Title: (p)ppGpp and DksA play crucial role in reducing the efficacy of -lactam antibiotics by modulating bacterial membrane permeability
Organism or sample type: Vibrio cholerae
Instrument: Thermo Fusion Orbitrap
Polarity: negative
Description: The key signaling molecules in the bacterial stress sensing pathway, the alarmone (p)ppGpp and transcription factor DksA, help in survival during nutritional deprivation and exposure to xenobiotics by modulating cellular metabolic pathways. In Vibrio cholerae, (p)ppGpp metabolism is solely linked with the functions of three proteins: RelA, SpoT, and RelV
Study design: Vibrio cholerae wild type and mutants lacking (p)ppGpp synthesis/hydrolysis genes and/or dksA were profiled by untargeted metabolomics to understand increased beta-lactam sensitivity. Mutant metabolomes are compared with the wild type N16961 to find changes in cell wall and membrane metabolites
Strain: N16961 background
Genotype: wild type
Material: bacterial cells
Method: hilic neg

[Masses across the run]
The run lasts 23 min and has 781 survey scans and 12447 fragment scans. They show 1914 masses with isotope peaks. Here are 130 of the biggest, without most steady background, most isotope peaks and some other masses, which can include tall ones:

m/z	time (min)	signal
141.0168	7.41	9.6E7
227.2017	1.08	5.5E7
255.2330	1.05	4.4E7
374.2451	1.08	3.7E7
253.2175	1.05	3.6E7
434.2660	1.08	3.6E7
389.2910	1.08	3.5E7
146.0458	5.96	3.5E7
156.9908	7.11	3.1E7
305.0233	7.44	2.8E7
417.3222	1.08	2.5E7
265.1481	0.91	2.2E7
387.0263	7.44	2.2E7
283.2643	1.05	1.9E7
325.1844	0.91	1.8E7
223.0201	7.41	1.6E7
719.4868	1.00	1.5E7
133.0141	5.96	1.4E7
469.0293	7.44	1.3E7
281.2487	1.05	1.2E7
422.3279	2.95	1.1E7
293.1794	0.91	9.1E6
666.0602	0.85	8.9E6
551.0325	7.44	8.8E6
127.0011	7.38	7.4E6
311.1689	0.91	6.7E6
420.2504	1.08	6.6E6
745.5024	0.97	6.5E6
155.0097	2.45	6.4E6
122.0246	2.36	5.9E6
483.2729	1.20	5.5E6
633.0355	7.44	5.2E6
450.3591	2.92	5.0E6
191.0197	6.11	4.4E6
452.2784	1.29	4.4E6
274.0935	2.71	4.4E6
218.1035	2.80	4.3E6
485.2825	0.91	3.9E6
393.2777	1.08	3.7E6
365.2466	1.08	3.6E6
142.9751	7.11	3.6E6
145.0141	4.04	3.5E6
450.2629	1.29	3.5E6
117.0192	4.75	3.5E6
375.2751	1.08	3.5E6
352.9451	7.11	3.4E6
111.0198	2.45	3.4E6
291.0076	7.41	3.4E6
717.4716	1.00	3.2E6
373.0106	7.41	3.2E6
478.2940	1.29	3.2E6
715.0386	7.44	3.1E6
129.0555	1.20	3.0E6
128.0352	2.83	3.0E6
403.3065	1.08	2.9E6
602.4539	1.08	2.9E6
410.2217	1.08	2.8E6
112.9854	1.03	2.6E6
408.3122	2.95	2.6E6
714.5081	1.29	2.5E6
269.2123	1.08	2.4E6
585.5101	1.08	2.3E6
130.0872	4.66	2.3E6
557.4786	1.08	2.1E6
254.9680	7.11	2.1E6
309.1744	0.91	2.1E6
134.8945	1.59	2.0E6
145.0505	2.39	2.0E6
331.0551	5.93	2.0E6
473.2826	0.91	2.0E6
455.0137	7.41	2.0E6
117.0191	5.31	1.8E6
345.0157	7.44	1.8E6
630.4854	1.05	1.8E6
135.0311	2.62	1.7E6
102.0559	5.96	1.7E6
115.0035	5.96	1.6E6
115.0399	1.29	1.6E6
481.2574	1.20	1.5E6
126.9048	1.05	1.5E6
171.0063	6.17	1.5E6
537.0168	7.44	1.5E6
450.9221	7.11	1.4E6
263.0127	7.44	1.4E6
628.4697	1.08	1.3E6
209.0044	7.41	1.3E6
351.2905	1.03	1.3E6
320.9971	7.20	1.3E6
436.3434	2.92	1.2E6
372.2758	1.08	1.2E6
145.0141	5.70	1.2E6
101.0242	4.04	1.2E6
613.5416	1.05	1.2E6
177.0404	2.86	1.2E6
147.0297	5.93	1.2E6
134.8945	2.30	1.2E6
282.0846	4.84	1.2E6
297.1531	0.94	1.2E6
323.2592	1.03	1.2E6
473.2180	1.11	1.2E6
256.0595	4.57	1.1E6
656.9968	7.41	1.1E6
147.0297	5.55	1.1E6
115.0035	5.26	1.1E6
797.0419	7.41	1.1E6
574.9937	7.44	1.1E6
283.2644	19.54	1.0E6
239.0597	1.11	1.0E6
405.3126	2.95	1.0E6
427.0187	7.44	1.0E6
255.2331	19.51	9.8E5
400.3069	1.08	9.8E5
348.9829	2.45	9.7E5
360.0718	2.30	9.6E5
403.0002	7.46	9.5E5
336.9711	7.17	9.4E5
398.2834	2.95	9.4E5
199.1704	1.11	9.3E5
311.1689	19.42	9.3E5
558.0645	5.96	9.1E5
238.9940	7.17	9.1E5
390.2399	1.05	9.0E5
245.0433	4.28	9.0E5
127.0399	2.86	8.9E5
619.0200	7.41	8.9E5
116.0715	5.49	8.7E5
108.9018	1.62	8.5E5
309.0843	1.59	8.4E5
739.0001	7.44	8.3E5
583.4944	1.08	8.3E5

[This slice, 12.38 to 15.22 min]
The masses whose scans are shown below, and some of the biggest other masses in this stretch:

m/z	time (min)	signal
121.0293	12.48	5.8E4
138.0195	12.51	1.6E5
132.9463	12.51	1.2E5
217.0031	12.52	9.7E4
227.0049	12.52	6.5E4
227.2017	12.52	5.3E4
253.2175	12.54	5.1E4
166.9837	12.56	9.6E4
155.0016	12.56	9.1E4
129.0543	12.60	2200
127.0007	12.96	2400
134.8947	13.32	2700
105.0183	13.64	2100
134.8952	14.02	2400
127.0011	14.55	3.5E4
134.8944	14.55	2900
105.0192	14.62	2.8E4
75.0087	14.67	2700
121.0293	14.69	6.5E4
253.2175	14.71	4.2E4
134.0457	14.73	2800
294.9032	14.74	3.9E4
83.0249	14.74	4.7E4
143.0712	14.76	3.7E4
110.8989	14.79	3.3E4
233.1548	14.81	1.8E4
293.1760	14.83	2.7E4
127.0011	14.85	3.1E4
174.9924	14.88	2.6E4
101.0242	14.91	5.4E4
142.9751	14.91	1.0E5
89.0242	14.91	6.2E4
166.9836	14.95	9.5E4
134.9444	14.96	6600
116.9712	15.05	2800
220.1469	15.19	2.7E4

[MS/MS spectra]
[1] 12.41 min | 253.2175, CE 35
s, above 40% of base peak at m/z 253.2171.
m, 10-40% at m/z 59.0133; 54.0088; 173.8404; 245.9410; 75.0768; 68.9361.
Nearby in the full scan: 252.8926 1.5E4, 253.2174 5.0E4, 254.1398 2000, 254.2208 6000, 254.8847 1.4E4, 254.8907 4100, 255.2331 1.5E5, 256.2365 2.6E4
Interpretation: Tentative composition C16H29O2-.

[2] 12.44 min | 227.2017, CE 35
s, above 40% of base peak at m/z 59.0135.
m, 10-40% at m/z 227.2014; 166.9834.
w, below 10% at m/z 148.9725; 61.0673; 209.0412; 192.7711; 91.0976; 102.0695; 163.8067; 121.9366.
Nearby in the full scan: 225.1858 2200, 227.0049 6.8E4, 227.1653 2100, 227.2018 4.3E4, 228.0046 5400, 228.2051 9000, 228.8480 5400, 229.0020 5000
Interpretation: Ion C14H27O2-, likely [M-H]- of C14H28O2; structure open. A better scan would help confirm this. The spectrum may be mixed.
Structure candidates for C14H28O2 [M-H]-, most likely first: 0.22 Dodecyl acetate, CCCCCCCCCCCCOC(C)=O; 0.78 other
Assigned peaks: m/z 59.0135 C2H3O2-; m/z 227.2014 C14H27O2- precursor

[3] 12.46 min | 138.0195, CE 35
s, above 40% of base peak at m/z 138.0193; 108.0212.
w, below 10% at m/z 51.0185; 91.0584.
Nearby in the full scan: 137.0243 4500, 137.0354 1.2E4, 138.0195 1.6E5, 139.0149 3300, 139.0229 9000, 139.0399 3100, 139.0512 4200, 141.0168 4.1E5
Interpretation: Ion C6H4NO3-, likely [M-H]- of C6H5NO3; structure open.

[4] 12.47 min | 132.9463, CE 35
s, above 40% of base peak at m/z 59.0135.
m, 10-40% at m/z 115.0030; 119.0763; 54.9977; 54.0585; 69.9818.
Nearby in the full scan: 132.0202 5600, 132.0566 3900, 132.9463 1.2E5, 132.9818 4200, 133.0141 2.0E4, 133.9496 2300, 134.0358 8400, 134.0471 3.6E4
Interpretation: Unknown.

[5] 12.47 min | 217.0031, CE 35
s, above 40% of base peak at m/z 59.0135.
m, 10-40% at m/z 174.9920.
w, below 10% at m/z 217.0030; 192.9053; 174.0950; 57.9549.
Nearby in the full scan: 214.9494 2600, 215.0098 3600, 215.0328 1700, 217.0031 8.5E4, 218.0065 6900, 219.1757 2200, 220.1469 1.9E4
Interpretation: Mass differences fit C2H2O to 174.9920. Tentative formulas, best first: C4H11O6P2-, score 0.14.

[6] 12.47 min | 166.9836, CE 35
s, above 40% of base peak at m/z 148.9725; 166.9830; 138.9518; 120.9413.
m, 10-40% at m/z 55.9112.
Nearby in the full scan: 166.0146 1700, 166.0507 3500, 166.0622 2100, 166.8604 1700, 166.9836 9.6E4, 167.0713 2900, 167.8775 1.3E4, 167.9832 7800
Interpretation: Likely inorganic or metal-containing ion. A better scan would help confirm this.

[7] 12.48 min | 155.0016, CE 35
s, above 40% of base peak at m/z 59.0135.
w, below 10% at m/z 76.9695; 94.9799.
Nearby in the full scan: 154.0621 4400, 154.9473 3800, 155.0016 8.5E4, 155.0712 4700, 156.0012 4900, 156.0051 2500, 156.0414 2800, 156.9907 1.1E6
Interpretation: Tentative composition C3H7O5S-. This spectrum alone may not be enough to confirm it.
Structure candidates for C3H8O5S [M-H]-, most likely first: 0.45 LLQ, O=S(=O)(O)CC(O)CO; 0.03 2,2-dihydroxypropane-1-sulfonic acid, CC(O)(O)CS(=O)(=O)O; 0.52 other
Assigned peaks: m/z 59.0135 C2H3O2-

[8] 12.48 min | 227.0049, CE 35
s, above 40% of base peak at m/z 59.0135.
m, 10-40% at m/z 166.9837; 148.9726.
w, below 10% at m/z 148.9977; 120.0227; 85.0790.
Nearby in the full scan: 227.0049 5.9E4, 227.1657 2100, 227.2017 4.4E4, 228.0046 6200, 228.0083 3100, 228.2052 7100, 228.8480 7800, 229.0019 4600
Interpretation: Mass differences fit C2H4O2 to 166.9837. Tentative formulas, best first: C6H11O5S2-, score 0.11.

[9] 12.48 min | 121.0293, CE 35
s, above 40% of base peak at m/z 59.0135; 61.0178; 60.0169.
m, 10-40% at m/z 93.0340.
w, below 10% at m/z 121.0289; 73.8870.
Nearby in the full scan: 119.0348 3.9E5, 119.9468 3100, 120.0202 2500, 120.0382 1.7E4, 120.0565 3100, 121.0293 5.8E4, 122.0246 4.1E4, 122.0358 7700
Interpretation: Ion C7H5O2-, likely [M-H]- of C7H6O2; structure open.

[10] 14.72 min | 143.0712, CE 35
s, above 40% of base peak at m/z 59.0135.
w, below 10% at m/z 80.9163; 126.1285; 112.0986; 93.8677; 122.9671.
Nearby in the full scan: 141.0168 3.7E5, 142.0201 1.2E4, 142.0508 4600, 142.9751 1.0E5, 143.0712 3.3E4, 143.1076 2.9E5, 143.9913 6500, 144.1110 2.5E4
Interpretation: Ion C7H11O3-, likely [M-H]- of C7H12O3; structure open. The spectrum may be mixed.
Assigned peaks: m/z 59.0135 C2H3O2-

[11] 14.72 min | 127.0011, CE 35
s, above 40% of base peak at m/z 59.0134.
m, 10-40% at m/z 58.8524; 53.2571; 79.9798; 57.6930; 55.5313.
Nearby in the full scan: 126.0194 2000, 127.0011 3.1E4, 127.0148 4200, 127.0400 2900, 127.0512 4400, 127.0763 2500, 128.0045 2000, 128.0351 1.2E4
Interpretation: Tentative composition C3H4NaO4-. This ion alone may not settle the call. Much of the strong signal is not assigned to this ion.

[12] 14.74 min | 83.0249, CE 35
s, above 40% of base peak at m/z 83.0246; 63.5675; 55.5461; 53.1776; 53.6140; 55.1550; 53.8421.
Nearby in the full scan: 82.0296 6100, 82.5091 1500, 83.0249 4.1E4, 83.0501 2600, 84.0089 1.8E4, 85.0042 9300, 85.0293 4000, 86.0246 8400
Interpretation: Tentative composition C3H3N2O-. A better scan would help confirm this. Much of the strong signal is not assigned to this ion.

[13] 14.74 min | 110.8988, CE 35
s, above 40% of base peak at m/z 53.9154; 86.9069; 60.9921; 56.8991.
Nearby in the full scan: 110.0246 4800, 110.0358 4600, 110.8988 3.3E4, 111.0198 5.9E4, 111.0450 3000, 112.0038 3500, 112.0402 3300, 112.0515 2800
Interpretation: Likely inorganic or metal-containing ion. The spectrum may be mixed.

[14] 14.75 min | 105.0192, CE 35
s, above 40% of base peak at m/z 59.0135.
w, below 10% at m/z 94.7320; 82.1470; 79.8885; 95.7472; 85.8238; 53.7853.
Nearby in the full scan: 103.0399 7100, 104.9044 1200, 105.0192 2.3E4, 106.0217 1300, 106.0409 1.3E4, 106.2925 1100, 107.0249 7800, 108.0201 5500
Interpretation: The ion is C3H5O4-. A better scan would help confirm this.
Assigned peaks: m/z 59.0135 C2H3O2-

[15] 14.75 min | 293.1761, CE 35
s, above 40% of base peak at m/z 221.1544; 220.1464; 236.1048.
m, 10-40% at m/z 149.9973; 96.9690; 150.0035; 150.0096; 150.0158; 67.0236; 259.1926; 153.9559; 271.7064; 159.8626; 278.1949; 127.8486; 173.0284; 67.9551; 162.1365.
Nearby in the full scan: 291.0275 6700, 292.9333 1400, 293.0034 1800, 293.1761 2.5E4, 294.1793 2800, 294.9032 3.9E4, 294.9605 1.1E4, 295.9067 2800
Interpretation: The ion is C17H25O4-.

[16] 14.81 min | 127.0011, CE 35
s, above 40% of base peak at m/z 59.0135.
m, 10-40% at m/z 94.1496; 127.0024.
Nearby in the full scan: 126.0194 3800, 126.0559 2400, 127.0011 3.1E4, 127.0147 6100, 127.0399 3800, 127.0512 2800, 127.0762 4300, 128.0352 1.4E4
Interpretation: Ion C3H4NaO4-, likely [M+Na-2H]- of C3H6O4; structure open. This ion alone may not settle the call.
Assigned peaks: m/z 59.0135 C2H3O2-

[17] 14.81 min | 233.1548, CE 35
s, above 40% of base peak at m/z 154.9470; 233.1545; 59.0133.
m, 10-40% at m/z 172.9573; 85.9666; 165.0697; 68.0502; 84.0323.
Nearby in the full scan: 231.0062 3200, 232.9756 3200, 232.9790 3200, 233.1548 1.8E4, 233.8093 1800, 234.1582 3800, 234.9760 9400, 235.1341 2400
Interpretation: Tentative composition C15H21O2-. A better scan would help confirm this. Much of the strong signal is not assigned to this ion.

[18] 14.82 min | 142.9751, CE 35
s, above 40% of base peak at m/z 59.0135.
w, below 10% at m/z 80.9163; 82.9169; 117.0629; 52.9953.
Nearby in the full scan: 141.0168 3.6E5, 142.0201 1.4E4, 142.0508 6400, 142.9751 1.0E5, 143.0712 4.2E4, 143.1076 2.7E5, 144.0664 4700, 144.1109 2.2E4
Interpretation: Tentative composition C2H4ClO5-. This ion alone may not settle the call. The spectrum may be mixed.

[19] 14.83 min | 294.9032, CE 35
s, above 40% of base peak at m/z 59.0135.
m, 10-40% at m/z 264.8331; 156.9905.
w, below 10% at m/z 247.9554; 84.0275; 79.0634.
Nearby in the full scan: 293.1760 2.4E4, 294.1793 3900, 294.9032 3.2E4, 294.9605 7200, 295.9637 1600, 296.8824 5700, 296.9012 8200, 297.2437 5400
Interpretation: Probably not a sample metabolite as such: salt cluster ion, C4H6O8ClK2-. A better scan would help confirm this.

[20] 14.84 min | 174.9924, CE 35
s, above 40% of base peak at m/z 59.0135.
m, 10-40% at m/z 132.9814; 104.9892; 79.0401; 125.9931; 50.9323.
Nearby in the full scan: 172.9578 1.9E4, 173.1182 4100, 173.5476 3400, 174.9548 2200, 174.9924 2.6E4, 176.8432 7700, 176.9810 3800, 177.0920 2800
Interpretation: Mass differences fit C2H2O to 132.9814.

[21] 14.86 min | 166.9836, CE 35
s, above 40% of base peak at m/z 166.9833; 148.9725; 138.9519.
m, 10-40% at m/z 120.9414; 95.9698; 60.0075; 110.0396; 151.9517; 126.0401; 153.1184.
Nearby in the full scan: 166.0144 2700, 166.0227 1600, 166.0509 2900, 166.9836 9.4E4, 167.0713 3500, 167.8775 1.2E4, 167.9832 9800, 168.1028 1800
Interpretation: Likely inorganic or metal-containing ion. A better scan would help confirm this.

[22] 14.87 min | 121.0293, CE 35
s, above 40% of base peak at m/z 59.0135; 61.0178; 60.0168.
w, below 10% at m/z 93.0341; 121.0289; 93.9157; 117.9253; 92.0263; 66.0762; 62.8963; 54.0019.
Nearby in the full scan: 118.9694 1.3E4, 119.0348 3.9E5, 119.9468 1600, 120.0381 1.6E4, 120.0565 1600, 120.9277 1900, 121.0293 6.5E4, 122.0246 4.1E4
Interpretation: Ion C7H5O2-, likely [M-H]- of C7H6O2; structure open.

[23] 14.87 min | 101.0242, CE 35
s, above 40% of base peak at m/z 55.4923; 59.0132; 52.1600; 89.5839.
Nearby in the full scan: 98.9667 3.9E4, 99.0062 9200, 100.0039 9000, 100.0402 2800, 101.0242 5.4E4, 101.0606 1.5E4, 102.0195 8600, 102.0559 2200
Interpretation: The ion is C4H5O3-. A better scan would help confirm this. Much of the strong signal is not assigned to this ion.

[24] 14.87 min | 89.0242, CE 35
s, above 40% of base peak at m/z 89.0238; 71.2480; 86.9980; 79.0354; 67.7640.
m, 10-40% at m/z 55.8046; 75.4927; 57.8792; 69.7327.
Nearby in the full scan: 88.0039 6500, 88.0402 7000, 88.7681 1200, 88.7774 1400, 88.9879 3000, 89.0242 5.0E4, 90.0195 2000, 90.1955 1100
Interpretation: The ion is C3H5O3-. May be an in-source fragment. Much of the strong signal is not assigned to this ion.

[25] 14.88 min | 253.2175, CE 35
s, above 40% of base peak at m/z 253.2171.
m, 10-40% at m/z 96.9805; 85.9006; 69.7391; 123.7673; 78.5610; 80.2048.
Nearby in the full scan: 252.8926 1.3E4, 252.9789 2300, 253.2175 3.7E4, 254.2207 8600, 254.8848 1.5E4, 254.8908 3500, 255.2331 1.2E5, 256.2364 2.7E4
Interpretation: Tentative composition C16H29O2-. A better scan would help confirm this. Much of the strong signal is not assigned to this ion.

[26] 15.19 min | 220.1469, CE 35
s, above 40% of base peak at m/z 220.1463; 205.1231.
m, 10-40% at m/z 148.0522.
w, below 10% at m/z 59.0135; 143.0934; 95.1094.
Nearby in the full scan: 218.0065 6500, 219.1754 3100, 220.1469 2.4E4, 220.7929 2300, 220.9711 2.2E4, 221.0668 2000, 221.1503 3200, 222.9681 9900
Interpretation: No annotation.

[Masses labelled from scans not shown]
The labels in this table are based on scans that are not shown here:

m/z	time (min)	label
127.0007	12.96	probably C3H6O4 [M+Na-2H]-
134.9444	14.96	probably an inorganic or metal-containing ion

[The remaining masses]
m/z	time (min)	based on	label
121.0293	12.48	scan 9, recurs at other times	probably C7H6O2 [M-H]- (perhaps background, or a peak's tail)
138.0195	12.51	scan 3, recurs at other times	probably C6H5NO3 [M-H]- (perhaps background, or a peak's tail)
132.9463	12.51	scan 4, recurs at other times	unassigned (perhaps background, or a peak's tail)
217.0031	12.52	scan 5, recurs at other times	unassigned (perhaps background, or a peak's tail)
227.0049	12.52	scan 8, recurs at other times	unassigned (perhaps background, or a peak's tail)
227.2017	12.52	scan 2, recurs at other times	probably C14H28O2 [M-H]- (the spectrum may be mixed) (perhaps background, or a peak's tail)
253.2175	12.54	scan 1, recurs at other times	tentatively C16H29O2- (perhaps background, or a peak's tail)
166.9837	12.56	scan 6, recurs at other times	probably an inorganic or metal-containing ion (perhaps background, or a peak's tail)
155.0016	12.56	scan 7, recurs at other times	tentatively C3H7O5S- (perhaps background, or a peak's tail)
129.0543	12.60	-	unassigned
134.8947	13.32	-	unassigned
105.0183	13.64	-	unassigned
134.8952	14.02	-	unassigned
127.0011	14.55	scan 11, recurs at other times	tentatively C3H4NaO4- (the spectrum may be mixed) (perhaps background, or a peak's tail)
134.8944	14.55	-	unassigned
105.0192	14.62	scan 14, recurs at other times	probably C3H5O4- (perhaps background, or a peak's tail)
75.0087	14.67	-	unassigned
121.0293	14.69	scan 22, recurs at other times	probably C7H6O2 [M-H]- (perhaps background, or a peak's tail)
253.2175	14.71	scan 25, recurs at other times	tentatively C16H29O2- (the spectrum may be mixed) (perhaps background, or a peak's tail)
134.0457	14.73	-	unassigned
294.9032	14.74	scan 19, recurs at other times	probably a salt cluster ion (perhaps background, or a peak's tail)
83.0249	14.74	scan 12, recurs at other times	tentatively C3H3N2O- (the spectrum may be mixed) (perhaps background, or a peak's tail)
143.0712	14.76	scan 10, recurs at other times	probably C7H12O3 [M-H]- (the spectrum may be mixed) (perhaps background, or a peak's tail)
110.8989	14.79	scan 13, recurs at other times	probably an inorganic or metal-containing ion (perhaps background, or a peak's tail)
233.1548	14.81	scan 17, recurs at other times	tentatively C15H21O2- (the spectrum may be mixed) (perhaps background, or a peak's tail)
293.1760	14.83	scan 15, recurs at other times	probably C17H25O4- (perhaps background, or a peak's tail)
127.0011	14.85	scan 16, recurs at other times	probably C3H6O4 [M+Na-2H]- (perhaps background, or a peak's tail)
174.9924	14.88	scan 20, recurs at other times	unassigned (perhaps background, or a peak's tail)
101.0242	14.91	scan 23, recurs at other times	probably C4H5O3- (the spectrum may be mixed) (perhaps background, or a peak's tail)
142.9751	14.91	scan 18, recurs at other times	tentatively C2H4ClO5- (the spectrum may be mixed) (perhaps background, or a peak's tail)
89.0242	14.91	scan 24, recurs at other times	probably C3H5O3- (the spectrum may be mixed) (perhaps background, or a peak's tail)
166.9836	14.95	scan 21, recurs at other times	probably an inorganic or metal-containing ion (perhaps background, or a peak's tail)
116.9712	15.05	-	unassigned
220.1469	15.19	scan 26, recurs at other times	unassigned (perhaps background, or a peak's tail)